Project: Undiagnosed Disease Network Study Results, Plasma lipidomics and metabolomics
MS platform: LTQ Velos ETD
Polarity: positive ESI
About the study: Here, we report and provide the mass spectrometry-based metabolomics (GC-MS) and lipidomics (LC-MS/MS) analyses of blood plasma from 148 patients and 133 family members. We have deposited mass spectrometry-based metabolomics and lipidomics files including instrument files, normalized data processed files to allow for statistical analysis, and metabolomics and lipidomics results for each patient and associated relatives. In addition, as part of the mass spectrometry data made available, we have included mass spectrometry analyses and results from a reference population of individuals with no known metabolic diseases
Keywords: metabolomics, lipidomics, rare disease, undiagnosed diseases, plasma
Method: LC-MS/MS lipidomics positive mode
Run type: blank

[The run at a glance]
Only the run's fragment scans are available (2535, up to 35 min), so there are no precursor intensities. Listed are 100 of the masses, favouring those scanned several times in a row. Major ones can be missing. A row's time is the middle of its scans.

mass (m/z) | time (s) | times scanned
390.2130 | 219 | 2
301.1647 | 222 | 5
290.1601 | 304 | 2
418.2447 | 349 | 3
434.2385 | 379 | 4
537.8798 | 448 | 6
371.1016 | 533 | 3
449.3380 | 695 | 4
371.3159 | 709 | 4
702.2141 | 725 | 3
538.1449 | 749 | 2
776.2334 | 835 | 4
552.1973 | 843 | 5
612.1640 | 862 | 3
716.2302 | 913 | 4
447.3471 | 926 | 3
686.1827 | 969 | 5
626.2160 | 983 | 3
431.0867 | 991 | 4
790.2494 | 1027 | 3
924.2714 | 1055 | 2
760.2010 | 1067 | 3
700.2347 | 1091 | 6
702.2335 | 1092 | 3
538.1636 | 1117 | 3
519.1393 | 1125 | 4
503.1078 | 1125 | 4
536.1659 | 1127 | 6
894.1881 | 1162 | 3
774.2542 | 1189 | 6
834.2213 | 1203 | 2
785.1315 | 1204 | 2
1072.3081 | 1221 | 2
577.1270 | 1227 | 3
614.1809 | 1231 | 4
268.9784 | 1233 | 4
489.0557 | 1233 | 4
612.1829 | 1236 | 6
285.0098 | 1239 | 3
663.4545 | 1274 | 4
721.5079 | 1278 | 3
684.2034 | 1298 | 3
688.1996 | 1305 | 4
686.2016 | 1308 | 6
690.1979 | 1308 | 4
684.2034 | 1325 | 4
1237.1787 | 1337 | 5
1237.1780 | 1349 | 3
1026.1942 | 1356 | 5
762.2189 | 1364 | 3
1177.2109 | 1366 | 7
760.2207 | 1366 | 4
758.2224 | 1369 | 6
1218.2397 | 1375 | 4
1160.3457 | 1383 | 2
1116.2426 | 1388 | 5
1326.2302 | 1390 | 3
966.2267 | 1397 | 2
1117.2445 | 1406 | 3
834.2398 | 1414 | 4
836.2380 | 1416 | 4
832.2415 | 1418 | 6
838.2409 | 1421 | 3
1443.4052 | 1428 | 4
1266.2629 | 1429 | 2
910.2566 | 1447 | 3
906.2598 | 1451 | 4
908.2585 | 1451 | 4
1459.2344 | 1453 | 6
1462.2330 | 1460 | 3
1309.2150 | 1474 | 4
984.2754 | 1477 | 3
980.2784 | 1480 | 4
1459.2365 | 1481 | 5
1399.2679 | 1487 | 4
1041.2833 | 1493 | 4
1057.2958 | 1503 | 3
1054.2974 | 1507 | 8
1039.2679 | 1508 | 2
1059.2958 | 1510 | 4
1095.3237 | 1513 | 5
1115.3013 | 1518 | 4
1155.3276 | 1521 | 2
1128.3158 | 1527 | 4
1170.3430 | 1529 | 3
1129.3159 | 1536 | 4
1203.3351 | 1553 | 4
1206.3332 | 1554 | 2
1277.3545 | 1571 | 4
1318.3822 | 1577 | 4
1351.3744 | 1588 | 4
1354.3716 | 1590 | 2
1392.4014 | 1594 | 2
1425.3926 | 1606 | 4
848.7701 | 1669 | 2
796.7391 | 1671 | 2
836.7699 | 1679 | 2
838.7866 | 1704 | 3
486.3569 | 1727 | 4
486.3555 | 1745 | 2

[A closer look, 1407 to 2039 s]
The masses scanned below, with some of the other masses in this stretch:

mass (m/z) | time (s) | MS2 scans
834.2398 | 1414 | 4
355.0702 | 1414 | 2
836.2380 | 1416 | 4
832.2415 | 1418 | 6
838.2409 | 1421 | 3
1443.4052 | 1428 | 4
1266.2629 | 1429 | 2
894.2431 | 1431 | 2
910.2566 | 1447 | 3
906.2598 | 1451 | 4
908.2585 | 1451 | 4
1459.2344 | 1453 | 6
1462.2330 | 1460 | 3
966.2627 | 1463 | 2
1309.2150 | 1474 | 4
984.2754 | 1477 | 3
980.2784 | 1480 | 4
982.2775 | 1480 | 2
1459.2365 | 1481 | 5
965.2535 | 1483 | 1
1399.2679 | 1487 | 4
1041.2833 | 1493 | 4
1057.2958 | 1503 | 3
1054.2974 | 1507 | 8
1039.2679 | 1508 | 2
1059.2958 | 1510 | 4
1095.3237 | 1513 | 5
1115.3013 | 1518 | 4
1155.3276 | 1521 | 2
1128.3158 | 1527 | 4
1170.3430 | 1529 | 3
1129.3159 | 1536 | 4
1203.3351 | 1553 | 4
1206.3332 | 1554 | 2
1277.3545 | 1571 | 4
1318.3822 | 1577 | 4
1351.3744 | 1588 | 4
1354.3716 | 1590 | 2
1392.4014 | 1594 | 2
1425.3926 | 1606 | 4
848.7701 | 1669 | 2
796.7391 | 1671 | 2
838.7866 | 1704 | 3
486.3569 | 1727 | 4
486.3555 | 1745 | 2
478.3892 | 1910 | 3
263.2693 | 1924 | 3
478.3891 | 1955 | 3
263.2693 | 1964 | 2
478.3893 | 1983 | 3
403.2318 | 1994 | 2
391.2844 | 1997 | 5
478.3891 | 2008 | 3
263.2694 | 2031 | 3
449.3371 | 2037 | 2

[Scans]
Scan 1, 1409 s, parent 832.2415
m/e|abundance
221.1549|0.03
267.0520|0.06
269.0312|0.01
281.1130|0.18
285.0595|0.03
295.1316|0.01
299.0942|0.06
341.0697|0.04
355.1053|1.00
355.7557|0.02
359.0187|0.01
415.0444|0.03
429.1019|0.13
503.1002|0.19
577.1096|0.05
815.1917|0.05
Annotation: Likely siloxane background ion. This scan alone may not settle the call. Confidence 0.93.

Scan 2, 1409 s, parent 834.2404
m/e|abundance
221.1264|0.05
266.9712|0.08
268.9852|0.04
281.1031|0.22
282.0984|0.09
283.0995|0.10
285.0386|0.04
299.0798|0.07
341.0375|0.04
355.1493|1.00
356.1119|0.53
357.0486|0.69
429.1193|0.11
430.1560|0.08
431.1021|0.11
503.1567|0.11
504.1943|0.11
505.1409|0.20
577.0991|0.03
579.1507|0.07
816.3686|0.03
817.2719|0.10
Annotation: Likely siloxane background ion. This scan alone may not settle the call. Confidence 0.93.

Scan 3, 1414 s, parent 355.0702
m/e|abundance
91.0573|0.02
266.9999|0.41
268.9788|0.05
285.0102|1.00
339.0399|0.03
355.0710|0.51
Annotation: Likely siloxane background ion. Confidence 0.95.

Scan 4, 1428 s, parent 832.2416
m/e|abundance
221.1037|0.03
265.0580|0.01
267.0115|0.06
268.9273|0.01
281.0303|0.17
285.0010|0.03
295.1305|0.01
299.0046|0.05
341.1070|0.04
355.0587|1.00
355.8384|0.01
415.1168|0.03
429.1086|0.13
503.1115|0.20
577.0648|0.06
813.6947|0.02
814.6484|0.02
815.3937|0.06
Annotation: Likely siloxane background ion. This scan alone may not settle the call. Confidence 0.93.

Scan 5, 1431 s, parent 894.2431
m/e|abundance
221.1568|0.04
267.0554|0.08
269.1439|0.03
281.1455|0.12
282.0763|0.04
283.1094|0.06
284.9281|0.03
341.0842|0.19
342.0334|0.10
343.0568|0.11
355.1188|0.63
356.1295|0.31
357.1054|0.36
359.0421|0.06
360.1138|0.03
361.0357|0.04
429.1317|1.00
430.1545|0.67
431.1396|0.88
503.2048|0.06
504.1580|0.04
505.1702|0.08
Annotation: Likely siloxane background ion. This scan alone may not settle the call. Confidence 0.93.

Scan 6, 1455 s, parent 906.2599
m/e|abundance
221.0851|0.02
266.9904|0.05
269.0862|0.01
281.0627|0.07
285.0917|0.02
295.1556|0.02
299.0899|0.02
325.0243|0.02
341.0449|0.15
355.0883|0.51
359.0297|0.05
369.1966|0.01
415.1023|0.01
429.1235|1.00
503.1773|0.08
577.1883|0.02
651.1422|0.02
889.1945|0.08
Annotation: Likely siloxane background ion. This scan alone may not settle the call. Confidence 0.93.

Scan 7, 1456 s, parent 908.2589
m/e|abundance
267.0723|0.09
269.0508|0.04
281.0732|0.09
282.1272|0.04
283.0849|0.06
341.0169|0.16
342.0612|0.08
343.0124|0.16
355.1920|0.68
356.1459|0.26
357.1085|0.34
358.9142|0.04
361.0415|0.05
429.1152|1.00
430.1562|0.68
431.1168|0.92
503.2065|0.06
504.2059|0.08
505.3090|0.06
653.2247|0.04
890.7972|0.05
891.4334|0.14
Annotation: Likely siloxane background ion. This scan alone may not settle the call. Confidence 0.93.

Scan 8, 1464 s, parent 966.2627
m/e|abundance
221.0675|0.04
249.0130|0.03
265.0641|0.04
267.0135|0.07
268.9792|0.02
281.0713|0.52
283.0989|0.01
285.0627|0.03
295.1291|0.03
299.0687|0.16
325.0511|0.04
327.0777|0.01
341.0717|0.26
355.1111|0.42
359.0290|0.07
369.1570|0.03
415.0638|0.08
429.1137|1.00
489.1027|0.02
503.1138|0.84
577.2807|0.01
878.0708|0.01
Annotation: Likely siloxane background ion. This scan alone may not settle the call. Confidence 0.93.

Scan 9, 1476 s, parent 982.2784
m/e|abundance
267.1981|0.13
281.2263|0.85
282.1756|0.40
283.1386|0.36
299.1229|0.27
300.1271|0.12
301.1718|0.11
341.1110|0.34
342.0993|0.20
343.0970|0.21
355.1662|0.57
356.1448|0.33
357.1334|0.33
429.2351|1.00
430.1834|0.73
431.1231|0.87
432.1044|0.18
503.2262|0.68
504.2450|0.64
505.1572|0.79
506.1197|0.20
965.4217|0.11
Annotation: Tentative composition C43H52NO25+. This scan alone may not settle the call. Confidence 0.65.
Assigned peaks:
  m/z 267.1981 C19H25N+•
  m/z 281.2263 C21H29+
  m/z 283.1386 C11H23O8+
  m/z 341.1110 C15H19NO8+•
  m/z 343.0970 C22H15O4+
  m/z 356.1448 C27H18N+
  m/z 357.1334 C20H21O6+
  m/z 429.2351 C18H37O11+
  m/z 430.1834 C20H30O10+•
  m/z 431.1231 C21H21NO9+•
  m/z 432.1044 C21H20O10+•
  m/z 503.2262 C27H35O9+
  m/z 504.2450 C23H38NO11+

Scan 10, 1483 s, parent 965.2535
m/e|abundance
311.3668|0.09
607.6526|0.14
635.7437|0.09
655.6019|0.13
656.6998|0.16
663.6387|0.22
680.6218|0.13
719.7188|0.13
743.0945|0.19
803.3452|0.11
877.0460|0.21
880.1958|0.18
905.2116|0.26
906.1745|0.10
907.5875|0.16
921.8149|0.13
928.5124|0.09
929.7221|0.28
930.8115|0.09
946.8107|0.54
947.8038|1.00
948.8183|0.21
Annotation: Tentative composition C43H49O25+. Another ion of the same compound would help confirm this.

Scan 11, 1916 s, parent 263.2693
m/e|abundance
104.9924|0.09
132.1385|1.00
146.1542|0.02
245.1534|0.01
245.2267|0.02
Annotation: Tentative composition C14H35N2O2+. Confidence 0.74.
Assigned peaks:
  m/z 132.1385 C7H18NO+

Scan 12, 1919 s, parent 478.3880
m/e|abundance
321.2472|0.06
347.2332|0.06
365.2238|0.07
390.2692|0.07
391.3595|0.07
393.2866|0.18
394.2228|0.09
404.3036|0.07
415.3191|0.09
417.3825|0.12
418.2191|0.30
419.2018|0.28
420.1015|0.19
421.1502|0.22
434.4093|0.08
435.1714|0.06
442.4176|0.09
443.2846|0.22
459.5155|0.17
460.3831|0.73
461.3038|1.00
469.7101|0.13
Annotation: Tentative composition C29H52NO4+. This scan alone may not settle the call.

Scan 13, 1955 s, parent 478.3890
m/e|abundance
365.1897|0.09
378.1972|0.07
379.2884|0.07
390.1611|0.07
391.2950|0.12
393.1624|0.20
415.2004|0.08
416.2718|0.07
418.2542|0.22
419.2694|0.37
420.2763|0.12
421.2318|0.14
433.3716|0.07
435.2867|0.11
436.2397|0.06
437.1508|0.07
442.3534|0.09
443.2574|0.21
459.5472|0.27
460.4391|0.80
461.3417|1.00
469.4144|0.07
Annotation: Tentative composition C29H52NO4+. This scan alone may not settle the call.

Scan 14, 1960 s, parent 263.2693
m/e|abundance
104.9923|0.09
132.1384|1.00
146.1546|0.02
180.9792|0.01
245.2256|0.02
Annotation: Tentative composition C14H35N2O2+. Confidence 0.74.
Assigned peaks:
  m/z 132.1384 C7H18NO+

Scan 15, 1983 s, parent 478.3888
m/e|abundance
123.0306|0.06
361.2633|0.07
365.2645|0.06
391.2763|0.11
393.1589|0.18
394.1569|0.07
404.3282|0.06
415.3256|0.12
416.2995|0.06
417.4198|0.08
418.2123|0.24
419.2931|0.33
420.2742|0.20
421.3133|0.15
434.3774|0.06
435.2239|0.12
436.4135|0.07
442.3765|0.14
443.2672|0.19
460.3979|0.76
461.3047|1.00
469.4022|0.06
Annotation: Tentative composition C29H52NO4+. This scan alone may not settle the call.

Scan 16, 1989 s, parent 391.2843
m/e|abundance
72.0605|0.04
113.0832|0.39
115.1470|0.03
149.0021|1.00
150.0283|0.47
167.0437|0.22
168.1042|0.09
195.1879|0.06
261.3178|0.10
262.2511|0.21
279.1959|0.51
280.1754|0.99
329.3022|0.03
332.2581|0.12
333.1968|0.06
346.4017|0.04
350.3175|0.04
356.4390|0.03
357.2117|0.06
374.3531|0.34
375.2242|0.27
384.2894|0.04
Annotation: Tentative composition C24H39O4+. Some main peaks are unassigned, so the spectrum may be mixed.

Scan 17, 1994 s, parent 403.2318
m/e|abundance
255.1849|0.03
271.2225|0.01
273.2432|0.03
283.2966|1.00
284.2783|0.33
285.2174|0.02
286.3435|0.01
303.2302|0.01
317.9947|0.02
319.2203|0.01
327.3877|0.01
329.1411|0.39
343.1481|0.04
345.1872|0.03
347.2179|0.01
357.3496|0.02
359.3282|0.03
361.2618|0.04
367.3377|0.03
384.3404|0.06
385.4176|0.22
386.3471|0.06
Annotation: Tentative composition C20H35O8+. This scan alone may not settle the call.

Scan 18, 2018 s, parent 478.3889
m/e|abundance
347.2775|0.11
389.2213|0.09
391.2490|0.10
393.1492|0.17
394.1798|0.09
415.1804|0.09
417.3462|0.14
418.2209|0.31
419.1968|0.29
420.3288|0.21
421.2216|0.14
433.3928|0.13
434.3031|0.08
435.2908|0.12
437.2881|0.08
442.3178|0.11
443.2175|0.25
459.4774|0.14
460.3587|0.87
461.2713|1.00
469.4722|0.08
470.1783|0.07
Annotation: Tentative composition C29H52NO4+. This scan alone may not settle the call.

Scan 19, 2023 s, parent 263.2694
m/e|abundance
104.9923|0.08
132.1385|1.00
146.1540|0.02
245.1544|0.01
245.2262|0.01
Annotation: Tentative composition C14H35N2O2+. Confidence 0.74.
Assigned peaks:
  m/z 132.1385 C7H18NO+

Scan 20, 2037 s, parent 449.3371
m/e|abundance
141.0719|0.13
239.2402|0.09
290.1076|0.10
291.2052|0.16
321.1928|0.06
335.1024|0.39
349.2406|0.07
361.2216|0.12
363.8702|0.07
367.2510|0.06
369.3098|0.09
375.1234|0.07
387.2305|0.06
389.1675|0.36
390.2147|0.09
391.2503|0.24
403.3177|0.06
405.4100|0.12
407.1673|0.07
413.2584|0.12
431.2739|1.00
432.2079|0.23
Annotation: Tentative composition C26H45N2O4+. This scan alone may not settle the call.

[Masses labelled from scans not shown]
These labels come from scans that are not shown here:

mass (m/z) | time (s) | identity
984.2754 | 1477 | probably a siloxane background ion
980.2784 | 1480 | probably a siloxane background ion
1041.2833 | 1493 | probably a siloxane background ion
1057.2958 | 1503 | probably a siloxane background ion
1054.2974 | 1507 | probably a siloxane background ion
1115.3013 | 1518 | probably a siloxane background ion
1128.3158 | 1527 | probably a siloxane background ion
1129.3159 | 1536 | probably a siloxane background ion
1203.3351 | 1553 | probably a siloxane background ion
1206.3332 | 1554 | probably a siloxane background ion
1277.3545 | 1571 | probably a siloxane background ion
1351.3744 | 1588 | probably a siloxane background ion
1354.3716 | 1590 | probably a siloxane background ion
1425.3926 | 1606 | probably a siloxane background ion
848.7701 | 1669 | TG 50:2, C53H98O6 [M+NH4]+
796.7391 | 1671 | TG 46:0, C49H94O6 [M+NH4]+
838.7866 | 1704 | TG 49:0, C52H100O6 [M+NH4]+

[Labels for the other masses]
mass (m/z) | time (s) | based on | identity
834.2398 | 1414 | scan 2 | probably a siloxane background ion
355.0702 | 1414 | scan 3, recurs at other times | probably a siloxane background ion (perhaps background, or a peak's tail)
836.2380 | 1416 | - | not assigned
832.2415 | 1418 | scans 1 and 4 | probably a siloxane background ion
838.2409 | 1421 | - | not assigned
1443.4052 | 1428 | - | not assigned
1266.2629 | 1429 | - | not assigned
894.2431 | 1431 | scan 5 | probably a siloxane background ion
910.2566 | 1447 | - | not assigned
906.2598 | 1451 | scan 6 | probably a siloxane background ion
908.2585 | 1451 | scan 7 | probably a siloxane background ion
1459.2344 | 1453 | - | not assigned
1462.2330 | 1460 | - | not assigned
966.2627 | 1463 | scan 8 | probably a siloxane background ion
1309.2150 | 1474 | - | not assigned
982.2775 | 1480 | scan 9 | tentatively C43H52NO25+
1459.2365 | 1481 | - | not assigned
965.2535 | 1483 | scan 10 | tentatively C43H49O25+
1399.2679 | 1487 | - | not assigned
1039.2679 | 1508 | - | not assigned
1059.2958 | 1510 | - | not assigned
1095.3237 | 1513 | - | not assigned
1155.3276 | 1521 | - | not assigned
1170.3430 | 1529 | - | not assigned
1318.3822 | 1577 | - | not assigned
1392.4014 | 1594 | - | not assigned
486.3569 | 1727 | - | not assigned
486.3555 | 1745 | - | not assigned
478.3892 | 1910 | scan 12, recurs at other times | tentatively C29H52NO4+ (perhaps background, or a peak's tail)
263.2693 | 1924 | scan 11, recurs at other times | tentatively C14H35N2O2+ (perhaps background, or a peak's tail)
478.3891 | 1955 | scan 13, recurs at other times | tentatively C29H52NO4+ (perhaps background, or a peak's tail)
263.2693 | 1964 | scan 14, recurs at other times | tentatively C14H35N2O2+ (perhaps background, or a peak's tail)
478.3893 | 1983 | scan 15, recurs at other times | tentatively C29H52NO4+ (perhaps background, or a peak's tail)
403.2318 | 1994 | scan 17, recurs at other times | tentatively C20H35O8+ (perhaps background, or a peak's tail)
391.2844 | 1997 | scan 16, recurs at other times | tentatively C24H39O4+ (the spectrum may be mixed) (perhaps background, or a peak's tail)
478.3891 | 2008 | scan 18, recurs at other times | tentatively C29H52NO4+ (perhaps background, or a peak's tail)
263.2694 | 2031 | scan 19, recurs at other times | tentatively C14H35N2O2+ (perhaps background, or a peak's tail)
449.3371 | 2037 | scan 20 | tentatively C26H45N2O4+